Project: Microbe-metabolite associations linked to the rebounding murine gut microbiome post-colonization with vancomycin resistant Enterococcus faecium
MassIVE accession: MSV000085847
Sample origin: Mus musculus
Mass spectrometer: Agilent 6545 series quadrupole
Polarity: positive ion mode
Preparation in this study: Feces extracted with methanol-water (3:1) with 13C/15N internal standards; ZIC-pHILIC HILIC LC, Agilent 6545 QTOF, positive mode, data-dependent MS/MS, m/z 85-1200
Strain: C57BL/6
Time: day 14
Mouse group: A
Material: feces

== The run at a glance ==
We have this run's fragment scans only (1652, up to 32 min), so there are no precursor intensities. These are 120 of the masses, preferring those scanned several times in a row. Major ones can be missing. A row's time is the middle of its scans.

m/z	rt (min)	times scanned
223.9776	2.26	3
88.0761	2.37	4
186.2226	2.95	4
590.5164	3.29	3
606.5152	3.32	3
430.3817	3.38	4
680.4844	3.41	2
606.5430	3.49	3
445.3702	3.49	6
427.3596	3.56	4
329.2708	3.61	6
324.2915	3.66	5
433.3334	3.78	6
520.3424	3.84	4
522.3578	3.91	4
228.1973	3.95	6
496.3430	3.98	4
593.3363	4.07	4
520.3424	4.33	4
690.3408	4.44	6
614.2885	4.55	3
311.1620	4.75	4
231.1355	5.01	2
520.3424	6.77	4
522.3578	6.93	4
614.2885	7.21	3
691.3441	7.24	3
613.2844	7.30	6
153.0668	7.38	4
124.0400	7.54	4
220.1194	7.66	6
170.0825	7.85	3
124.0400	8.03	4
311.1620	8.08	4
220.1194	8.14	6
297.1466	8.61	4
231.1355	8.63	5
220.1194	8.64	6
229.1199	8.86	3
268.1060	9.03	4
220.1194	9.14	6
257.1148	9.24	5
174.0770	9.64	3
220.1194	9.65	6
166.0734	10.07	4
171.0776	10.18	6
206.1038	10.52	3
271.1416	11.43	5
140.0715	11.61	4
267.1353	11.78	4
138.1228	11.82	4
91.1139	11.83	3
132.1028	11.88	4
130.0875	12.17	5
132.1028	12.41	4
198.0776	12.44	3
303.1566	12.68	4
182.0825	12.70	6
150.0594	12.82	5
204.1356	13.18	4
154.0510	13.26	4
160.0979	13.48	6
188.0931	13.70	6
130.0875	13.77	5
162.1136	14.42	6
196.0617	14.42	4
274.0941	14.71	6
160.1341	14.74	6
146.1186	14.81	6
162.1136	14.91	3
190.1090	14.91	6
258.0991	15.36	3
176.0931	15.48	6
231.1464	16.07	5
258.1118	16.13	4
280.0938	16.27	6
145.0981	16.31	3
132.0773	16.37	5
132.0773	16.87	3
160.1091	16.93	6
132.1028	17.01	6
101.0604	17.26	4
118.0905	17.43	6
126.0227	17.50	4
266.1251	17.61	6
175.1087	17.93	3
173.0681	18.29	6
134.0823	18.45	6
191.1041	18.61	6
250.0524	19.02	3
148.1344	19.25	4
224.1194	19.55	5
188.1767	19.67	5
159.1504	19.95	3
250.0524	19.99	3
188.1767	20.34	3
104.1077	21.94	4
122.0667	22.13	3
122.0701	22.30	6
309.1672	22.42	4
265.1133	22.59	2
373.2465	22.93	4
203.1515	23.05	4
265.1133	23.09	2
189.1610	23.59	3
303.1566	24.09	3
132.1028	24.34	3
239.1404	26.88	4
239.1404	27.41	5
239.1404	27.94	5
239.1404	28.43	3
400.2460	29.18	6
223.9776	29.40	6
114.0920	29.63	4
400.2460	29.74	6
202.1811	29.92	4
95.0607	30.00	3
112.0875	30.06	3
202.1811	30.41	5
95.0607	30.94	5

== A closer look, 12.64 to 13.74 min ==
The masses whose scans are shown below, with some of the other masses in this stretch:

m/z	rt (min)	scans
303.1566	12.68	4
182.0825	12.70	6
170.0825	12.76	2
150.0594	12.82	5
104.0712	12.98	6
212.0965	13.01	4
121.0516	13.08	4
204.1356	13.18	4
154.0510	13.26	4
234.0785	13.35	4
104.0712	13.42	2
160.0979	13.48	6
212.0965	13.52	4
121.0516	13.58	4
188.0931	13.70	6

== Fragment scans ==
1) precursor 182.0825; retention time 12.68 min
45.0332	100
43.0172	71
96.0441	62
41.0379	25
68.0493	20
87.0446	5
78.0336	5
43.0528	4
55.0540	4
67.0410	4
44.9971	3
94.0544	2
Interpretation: Best ion formula, uncertain: C9H12NO3+.
Fragment ions:
  m/z 41.0379 C3H5+
  m/z 43.0172 C2H3O+
  m/z 45.0332 C2H5O+
  m/z 68.0493 C4H6N+
  m/z 78.0336 C5H4N+
  m/z 87.0446 C4H7O2+ loss of C5H5NO
  m/z 96.0441 C5H6NO+ loss of C4H6O2
Chance of each structure for C9H12NO3 [M]+:
  O=C(O)CCC[n+]1cccc(O)c1 (in silico), p=0.18
  none of these, p=0.82

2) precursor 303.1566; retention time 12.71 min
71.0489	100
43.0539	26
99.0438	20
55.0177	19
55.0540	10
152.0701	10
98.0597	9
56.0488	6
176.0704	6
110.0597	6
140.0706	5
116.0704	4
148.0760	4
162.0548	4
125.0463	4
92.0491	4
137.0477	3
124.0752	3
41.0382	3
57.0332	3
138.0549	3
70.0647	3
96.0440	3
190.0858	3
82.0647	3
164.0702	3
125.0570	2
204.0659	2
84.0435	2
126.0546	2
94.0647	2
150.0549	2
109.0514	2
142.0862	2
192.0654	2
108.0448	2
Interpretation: Tentatively Mycosporine glutaminol, COC1=C(NC(CO)CCC(N)=O)CC(O)(CO)CC1=O or a related isomer (C13H22N2O6, [M+H]+).
Fragment ions:
  m/z 43.0539 C3H7+
  m/z 55.0177 C3H3O+
  m/z 55.0540 C4H7+
  m/z 56.0488 C3H6N+
  m/z 71.0489 C4H7O+
  m/z 98.0597 C5H8NO+
  m/z 99.0438 C5H7O2+
  m/z 110.0597 C6H8NO+
  m/z 116.0704 C5H10NO2+
  m/z 140.0706 C7H10NO2+
  m/z 148.0760 C9H10NO+
  m/z 152.0701 C8H10NO2+
  m/z 176.0704 C10H10NO2+
Chance of each structure for C13H22N2O6 [M+H]+:
  Mycosporine glutaminol, COC1=C(NC(CO)CCC(N)=O)CC(O)(CO)CC1=O, p=0.18
  none of these, p=0.82

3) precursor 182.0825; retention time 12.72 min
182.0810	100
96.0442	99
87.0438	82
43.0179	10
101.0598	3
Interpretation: Ion C9H12NO3+, likely [M]+ of C9H12NO3; structure open.
Fragment ions:
  m/z 43.0179 C2H3O+
  m/z 87.0438 C4H7O2+ loss of C5H5NO
  m/z 96.0442 C5H6NO+ loss of C4H6O2
  m/z 182.0810 C9H12NO3+ precursor
Chance of each structure for C9H12NO3 [M]+:
  O=C(O)CCC[n+]1cccc(O)c1 (in silico), p=0.20
  none of these, p=0.80

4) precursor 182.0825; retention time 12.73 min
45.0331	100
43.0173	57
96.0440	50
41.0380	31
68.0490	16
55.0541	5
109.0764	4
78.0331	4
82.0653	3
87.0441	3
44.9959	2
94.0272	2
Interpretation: Best ion formula, uncertain: C9H12NO3+.
Fragment ions:
  m/z 41.0380 C3H5+
  m/z 43.0173 C2H3O+
  m/z 45.0331 C2H5O+
  m/z 55.0541 C4H7+
  m/z 68.0490 C4H6N+
  m/z 96.0440 C5H6NO+ loss of C4H6O2
Chance of each structure for C9H12NO3 [M]+:
  O=C(O)CCC[n+]1cccc(O)c1 (in silico), p=0.18
  none of these, p=0.82

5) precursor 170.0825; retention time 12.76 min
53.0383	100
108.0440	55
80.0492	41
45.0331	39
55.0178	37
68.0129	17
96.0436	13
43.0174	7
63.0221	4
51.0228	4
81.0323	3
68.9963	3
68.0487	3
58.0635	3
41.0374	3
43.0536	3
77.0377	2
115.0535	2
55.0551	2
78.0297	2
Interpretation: Ion C8H12NO3+, likely [M+H]+ of C8H11NO3; structure open.
Fragment ions:
  m/z 43.0174 C2H3O+
  m/z 45.0331 C2H5O+
  m/z 51.0228 C4H3+
  m/z 53.0383 C4H5+
  m/z 55.0178 C3H3O+
  m/z 63.0221 C5H3+
  m/z 68.0129 C3H2NO+
  m/z 80.0492 C5H6N+ loss of C3H6O3
  m/z 96.0436 C5H6NO+ loss of C3H6O2
  m/z 108.0440 C6H6NO+ loss of C2H6O2

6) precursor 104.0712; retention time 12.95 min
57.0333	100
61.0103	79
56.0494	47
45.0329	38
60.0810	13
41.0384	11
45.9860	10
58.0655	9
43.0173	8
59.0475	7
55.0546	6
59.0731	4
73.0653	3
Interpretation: Likely 3-aminoisobutanoic acid, CC(CN)C(=O)O (C4H9NO2, [M+H]+).
Fragment ions:
  m/z 41.0384 C3H5+ loss of CH5NO2
  m/z 43.0173 C2H3O+ loss of C2H7NO
  m/z 45.0329 C2H5O+ loss of C2H5NO
  m/z 56.0494 C3H6N+ loss of CH4O2
  m/z 57.0333 C3H5O+ loss of CH5NO
  m/z 58.0655 C3H8N+ loss of CH2O2
  m/z 60.0810 C3H10N+ loss of CO2
Chance of each structure for C4H9NO2 [M+H]+:
  3-aminoisobutanoic acid, CC(CN)C(=O)O, p=0.85
  none of these, p=0.15

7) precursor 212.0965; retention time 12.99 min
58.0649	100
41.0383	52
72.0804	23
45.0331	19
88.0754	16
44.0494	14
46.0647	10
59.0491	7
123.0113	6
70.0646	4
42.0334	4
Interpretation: Likely C[N+](C)(CCO)CCCS(=O)(=O)[O-] (C7H18NO4S, [M]+). Class: Organic sulfonic acids and derivatives.
Fragment ions:
  m/z 41.0383 C3H5+
  m/z 44.0494 C2H6N+
  m/z 45.0331 C2H5O+
  m/z 46.0647 C2H8N+
  m/z 58.0649 C3H8N+ dimethyliminium
  m/z 59.0491 C3H7O+
  m/z 72.0804 C4H10N+
  m/z 88.0754 C4H10NO+
  m/z 123.0113 C3H7O3S+ loss of C4H11NO
Chance of each structure for C7H17NO4S [M]+:
  C[N+](C)(CCO)CCCS(=O)(=O)[O-], p=0.81
  none of these, p=0.19

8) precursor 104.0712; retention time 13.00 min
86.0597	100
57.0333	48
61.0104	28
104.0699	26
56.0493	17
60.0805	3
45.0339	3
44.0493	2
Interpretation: [M+H]+ of C4H9NO2; best candidate, uncertain: 3-aminoisobutanoic acid, CC(CN)C(=O)O.
Fragment ions:
  m/z 56.0493 C3H6N+ loss of CH4O2
  m/z 57.0333 C3H5O+ loss of CH5NO
  m/z 86.0597 C4H8NO+ loss of H2O
  m/z 104.0699 C4H10NO2+ precursor
Chance of each structure for C4H9NO2 [M+H]+:
  3-aminoisobutanoic acid, CC(CN)C(=O)O, p=0.60
  none of these, p=0.40

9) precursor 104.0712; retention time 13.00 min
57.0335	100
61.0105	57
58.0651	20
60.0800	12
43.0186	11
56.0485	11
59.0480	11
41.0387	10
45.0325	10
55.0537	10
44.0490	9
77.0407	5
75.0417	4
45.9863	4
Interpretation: Likely 3-aminoisobutanoic acid, CC(CN)C(=O)O (C4H9NO2, [M+H]+).
Fragment ions:
  m/z 41.0387 C3H5+ loss of CH5NO2
  m/z 43.0186 C2H3O+ loss of C2H7NO
  m/z 44.0490 C2H6N+ loss of C2H4O2
  m/z 45.0325 C2H5O+ loss of C2H5NO
  m/z 56.0485 C3H6N+ loss of CH4O2
  m/z 57.0335 C3H5O+ loss of CH5NO
  m/z 58.0651 C3H8N+ loss of CH2O2
  m/z 60.0800 C3H10N+ loss of CO2
Chance of each structure for C4H9NO2 [M+H]+:
  3-aminoisobutanoic acid, CC(CN)C(=O)O, p=0.86
  none of these, p=0.14

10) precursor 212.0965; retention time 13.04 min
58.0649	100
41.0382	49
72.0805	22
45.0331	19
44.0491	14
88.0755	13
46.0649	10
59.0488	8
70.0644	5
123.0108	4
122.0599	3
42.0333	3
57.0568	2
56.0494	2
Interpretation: Likely C[N+](C)(CCO)CCCS(=O)(=O)[O-] (C7H18NO4S, [M]+). Class: Organic sulfonic acids and derivatives.
Fragment ions:
  m/z 41.0382 C3H5+
  m/z 44.0491 C2H6N+
  m/z 45.0331 C2H5O+
  m/z 46.0649 C2H8N+
  m/z 58.0649 C3H8N+ dimethyliminium
  m/z 59.0488 C3H7O+
  m/z 70.0644 C4H8N+
  m/z 72.0805 C4H10N+
  m/z 88.0755 C4H10NO+
  m/z 123.0108 C3H7O3S+ loss of C4H11NO
Chance of each structure for C7H17NO4S [M]+:
  C[N+](C)(CCO)CCCS(=O)(=O)[O-], p=0.81
  none of these, p=0.19

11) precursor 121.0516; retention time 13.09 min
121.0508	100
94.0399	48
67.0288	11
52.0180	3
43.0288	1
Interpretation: Likely Purine, c1ncc2nc[nH]c2n1 (C5H4N4, [M+H]+).
Fragment ions:
  m/z 52.0180 C3H2N+ loss of C2H3N3
  m/z 67.0288 C3H3N2+ loss of C2H2N2
  m/z 94.0399 C4H4N3+ loss of HCN
  m/z 121.0508 C5H5N4+ precursor
Chance of each structure for C5H4N4 [M+H]+:
  Purine, c1ncc2nc[nH]c2n1, p=0.86
  none of these, p=0.14

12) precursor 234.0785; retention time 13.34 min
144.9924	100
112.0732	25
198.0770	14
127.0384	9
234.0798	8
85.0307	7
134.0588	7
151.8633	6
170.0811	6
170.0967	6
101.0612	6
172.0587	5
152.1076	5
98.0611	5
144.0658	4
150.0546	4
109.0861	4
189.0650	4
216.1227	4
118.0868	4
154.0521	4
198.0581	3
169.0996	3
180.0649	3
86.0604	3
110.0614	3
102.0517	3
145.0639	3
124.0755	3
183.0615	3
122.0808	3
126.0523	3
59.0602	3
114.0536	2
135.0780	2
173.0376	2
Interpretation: Ion C7H17NNaO4S+, likely [M+Na]+ of C7H17NO4S; structure open. A better scan would help confirm this.
Fragment ions:
  m/z 112.0732 C4H11NNaO+
  m/z 127.0384 C6H7O3+
  m/z 144.0658 C6H10NO3+
  m/z 144.9924 C3H6NaO3S+ loss of C4H11NO
  m/z 172.0587 C5H11NNaO4+ loss of C2H6S
Chance of each structure for C7H17NO4S [M+Na]+:
  C[N+](C)(CCO)CCCS(=O)(=O)[O-], p=0.48
  none of these, p=0.52

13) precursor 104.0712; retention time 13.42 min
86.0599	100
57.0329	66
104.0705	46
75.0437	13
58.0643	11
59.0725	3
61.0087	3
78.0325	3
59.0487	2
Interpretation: Tentatively 3-aminoisobutanoic acid, CC(CN)C(=O)O or a related isomer (C4H9NO2, [M+H]+).
Fragment ions:
  m/z 57.0329 C3H5O+ loss of CH5NO
  m/z 58.0643 C3H8N+ loss of CH2O2
  m/z 75.0437 C3H7O2+ loss of CH3N
  m/z 86.0599 C4H8NO+ loss of H2O
  m/z 104.0705 C4H10NO2+ precursor
Chance of each structure for C4H9NO2 [M+H]+:
  3-aminoisobutanoic acid, CC(CN)C(=O)O, p=0.39
  none of these, p=0.61

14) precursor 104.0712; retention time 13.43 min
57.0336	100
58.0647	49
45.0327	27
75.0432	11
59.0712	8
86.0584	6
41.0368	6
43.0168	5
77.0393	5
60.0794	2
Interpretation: Likely 3-aminoisobutanoic acid, CC(CN)C(=O)O or a close isomer (C4H9NO2, [M+H]+).
Fragment ions:
  m/z 43.0168 C2H3O+ loss of C2H7NO
  m/z 45.0327 C2H5O+ loss of C2H5NO
  m/z 57.0336 C3H5O+ loss of CH5NO
  m/z 58.0647 C3H8N+ loss of CH2O2
  m/z 75.0432 C3H7O2+ loss of CH3N
Chance of each structure for C4H9NO2 [M+H]+:
  3-aminoisobutanoic acid, CC(CN)C(=O)O, p=0.45
  none of these, p=0.55

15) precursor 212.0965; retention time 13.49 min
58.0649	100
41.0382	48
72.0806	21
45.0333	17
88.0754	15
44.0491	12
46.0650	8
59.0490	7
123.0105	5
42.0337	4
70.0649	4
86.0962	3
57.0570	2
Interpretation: Likely C[N+](C)(CCO)CCCS(=O)(=O)[O-] (C7H18NO4S, [M]+). Class: Organic sulfonic acids and derivatives.
Fragment ions:
  m/z 41.0382 C3H5+
  m/z 44.0491 C2H6N+
  m/z 45.0333 C2H5O+
  m/z 46.0650 C2H8N+
  m/z 58.0649 C3H8N+ dimethyliminium
  m/z 59.0490 C3H7O+
  m/z 72.0806 C4H10N+
  m/z 88.0754 C4H10NO+
  m/z 123.0105 C3H7O3S+ loss of C4H11NO
Chance of each structure for C7H17NO4S [M]+:
  C[N+](C)(CCO)CCCS(=O)(=O)[O-], p=0.81
  none of these, p=0.19

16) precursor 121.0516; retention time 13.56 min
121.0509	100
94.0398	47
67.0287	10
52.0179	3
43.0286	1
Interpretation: Likely Purine, c1ncc2nc[nH]c2n1 (C5H4N4, [M+H]+).
Fragment ions:
  m/z 52.0179 C3H2N+ loss of C2H3N3
  m/z 67.0287 C3H3N2+ loss of C2H2N2
  m/z 94.0398 C4H4N3+ loss of HCN
  m/z 121.0509 C5H5N4+ precursor
Chance of each structure for C5H4N4 [M+H]+:
  Purine, c1ncc2nc[nH]c2n1, p=0.86
  none of these, p=0.14

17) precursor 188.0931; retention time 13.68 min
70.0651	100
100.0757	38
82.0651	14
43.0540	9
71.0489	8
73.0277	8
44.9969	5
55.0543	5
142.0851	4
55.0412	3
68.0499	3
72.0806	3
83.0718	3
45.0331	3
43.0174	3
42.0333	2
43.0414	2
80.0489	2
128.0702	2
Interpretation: [M+H]+ of C8H13NO4; best candidate, uncertain: 1-(2-carboxyethyl)pyrrolidine-2-carboxylic acid, O=C(O)CCN1CCCC1C(=O)O. Class: Carboxylic acids and derivatives.
Fragment ions:
  m/z 43.0540 C3H7+
  m/z 44.9969 CHO2+
  m/z 55.0543 C4H7+
  m/z 70.0651 C4H8N+
  m/z 71.0489 C4H7O+
  m/z 73.0277 C3H5O2+
  m/z 82.0651 C5H8N+
  m/z 100.0757 C5H10NO+ loss of C3H4O3
Chance of each structure for C8H13NO4 [M+H]+:
  1-(2-carboxyethyl)pyrrolidine-2-carboxylic acid, O=C(O)CCN1CCCC1C(=O)O, p=0.68
  3-(2-oxo-1,4-oxazepan-4-yl)propanoic acid, O=C(O)CCN1CCCOC(=O)C1, p=0.03
  none of these, p=0.29

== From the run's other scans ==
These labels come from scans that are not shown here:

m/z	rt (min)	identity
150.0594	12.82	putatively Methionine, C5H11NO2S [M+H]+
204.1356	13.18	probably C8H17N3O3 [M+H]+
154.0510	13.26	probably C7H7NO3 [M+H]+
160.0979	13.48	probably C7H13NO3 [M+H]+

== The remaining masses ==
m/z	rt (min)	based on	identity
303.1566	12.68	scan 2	tentatively Mycosporine glutaminol or an isomer, C13H22N2O6 [M+H]+
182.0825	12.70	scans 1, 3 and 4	probably C9H12NO3 [M]+
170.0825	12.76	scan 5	probably C8H11NO3 [M+H]+
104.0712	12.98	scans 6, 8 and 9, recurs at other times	likely 3-aminoisobutanoic acid, C4H9NO2 [M+H]+ (perhaps background, or a peak's tail)
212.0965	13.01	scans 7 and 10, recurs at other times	likely C[N+](C)(CCO)CCCS(=O)(=O)[O-], C7H18NO4S [M]+, usually a lab contaminant (perhaps background, or a peak's tail)
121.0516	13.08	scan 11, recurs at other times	likely Purine, C5H4N4 [M+H]+ (perhaps background, or a peak's tail)
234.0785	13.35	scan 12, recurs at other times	probably C7H17NO4S [M+Na]+ (perhaps background, or a peak's tail)
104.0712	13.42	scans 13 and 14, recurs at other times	likely 3-aminoisobutanoic acid or an isomer, C4H9NO2 [M+H]+ (perhaps background, or a peak's tail)
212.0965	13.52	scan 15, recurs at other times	likely C[N+](C)(CCO)CCCS(=O)(=O)[O-], C7H18NO4S [M]+, usually a lab contaminant (perhaps background, or a peak's tail)
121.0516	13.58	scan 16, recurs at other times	likely Purine, C5H4N4 [M+H]+ (perhaps background, or a peak's tail)
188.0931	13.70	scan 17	tentatively 1-(2-carboxyethyl)pyrrolidine-2-carboxylic acid, C8H13NO4 [M+H]+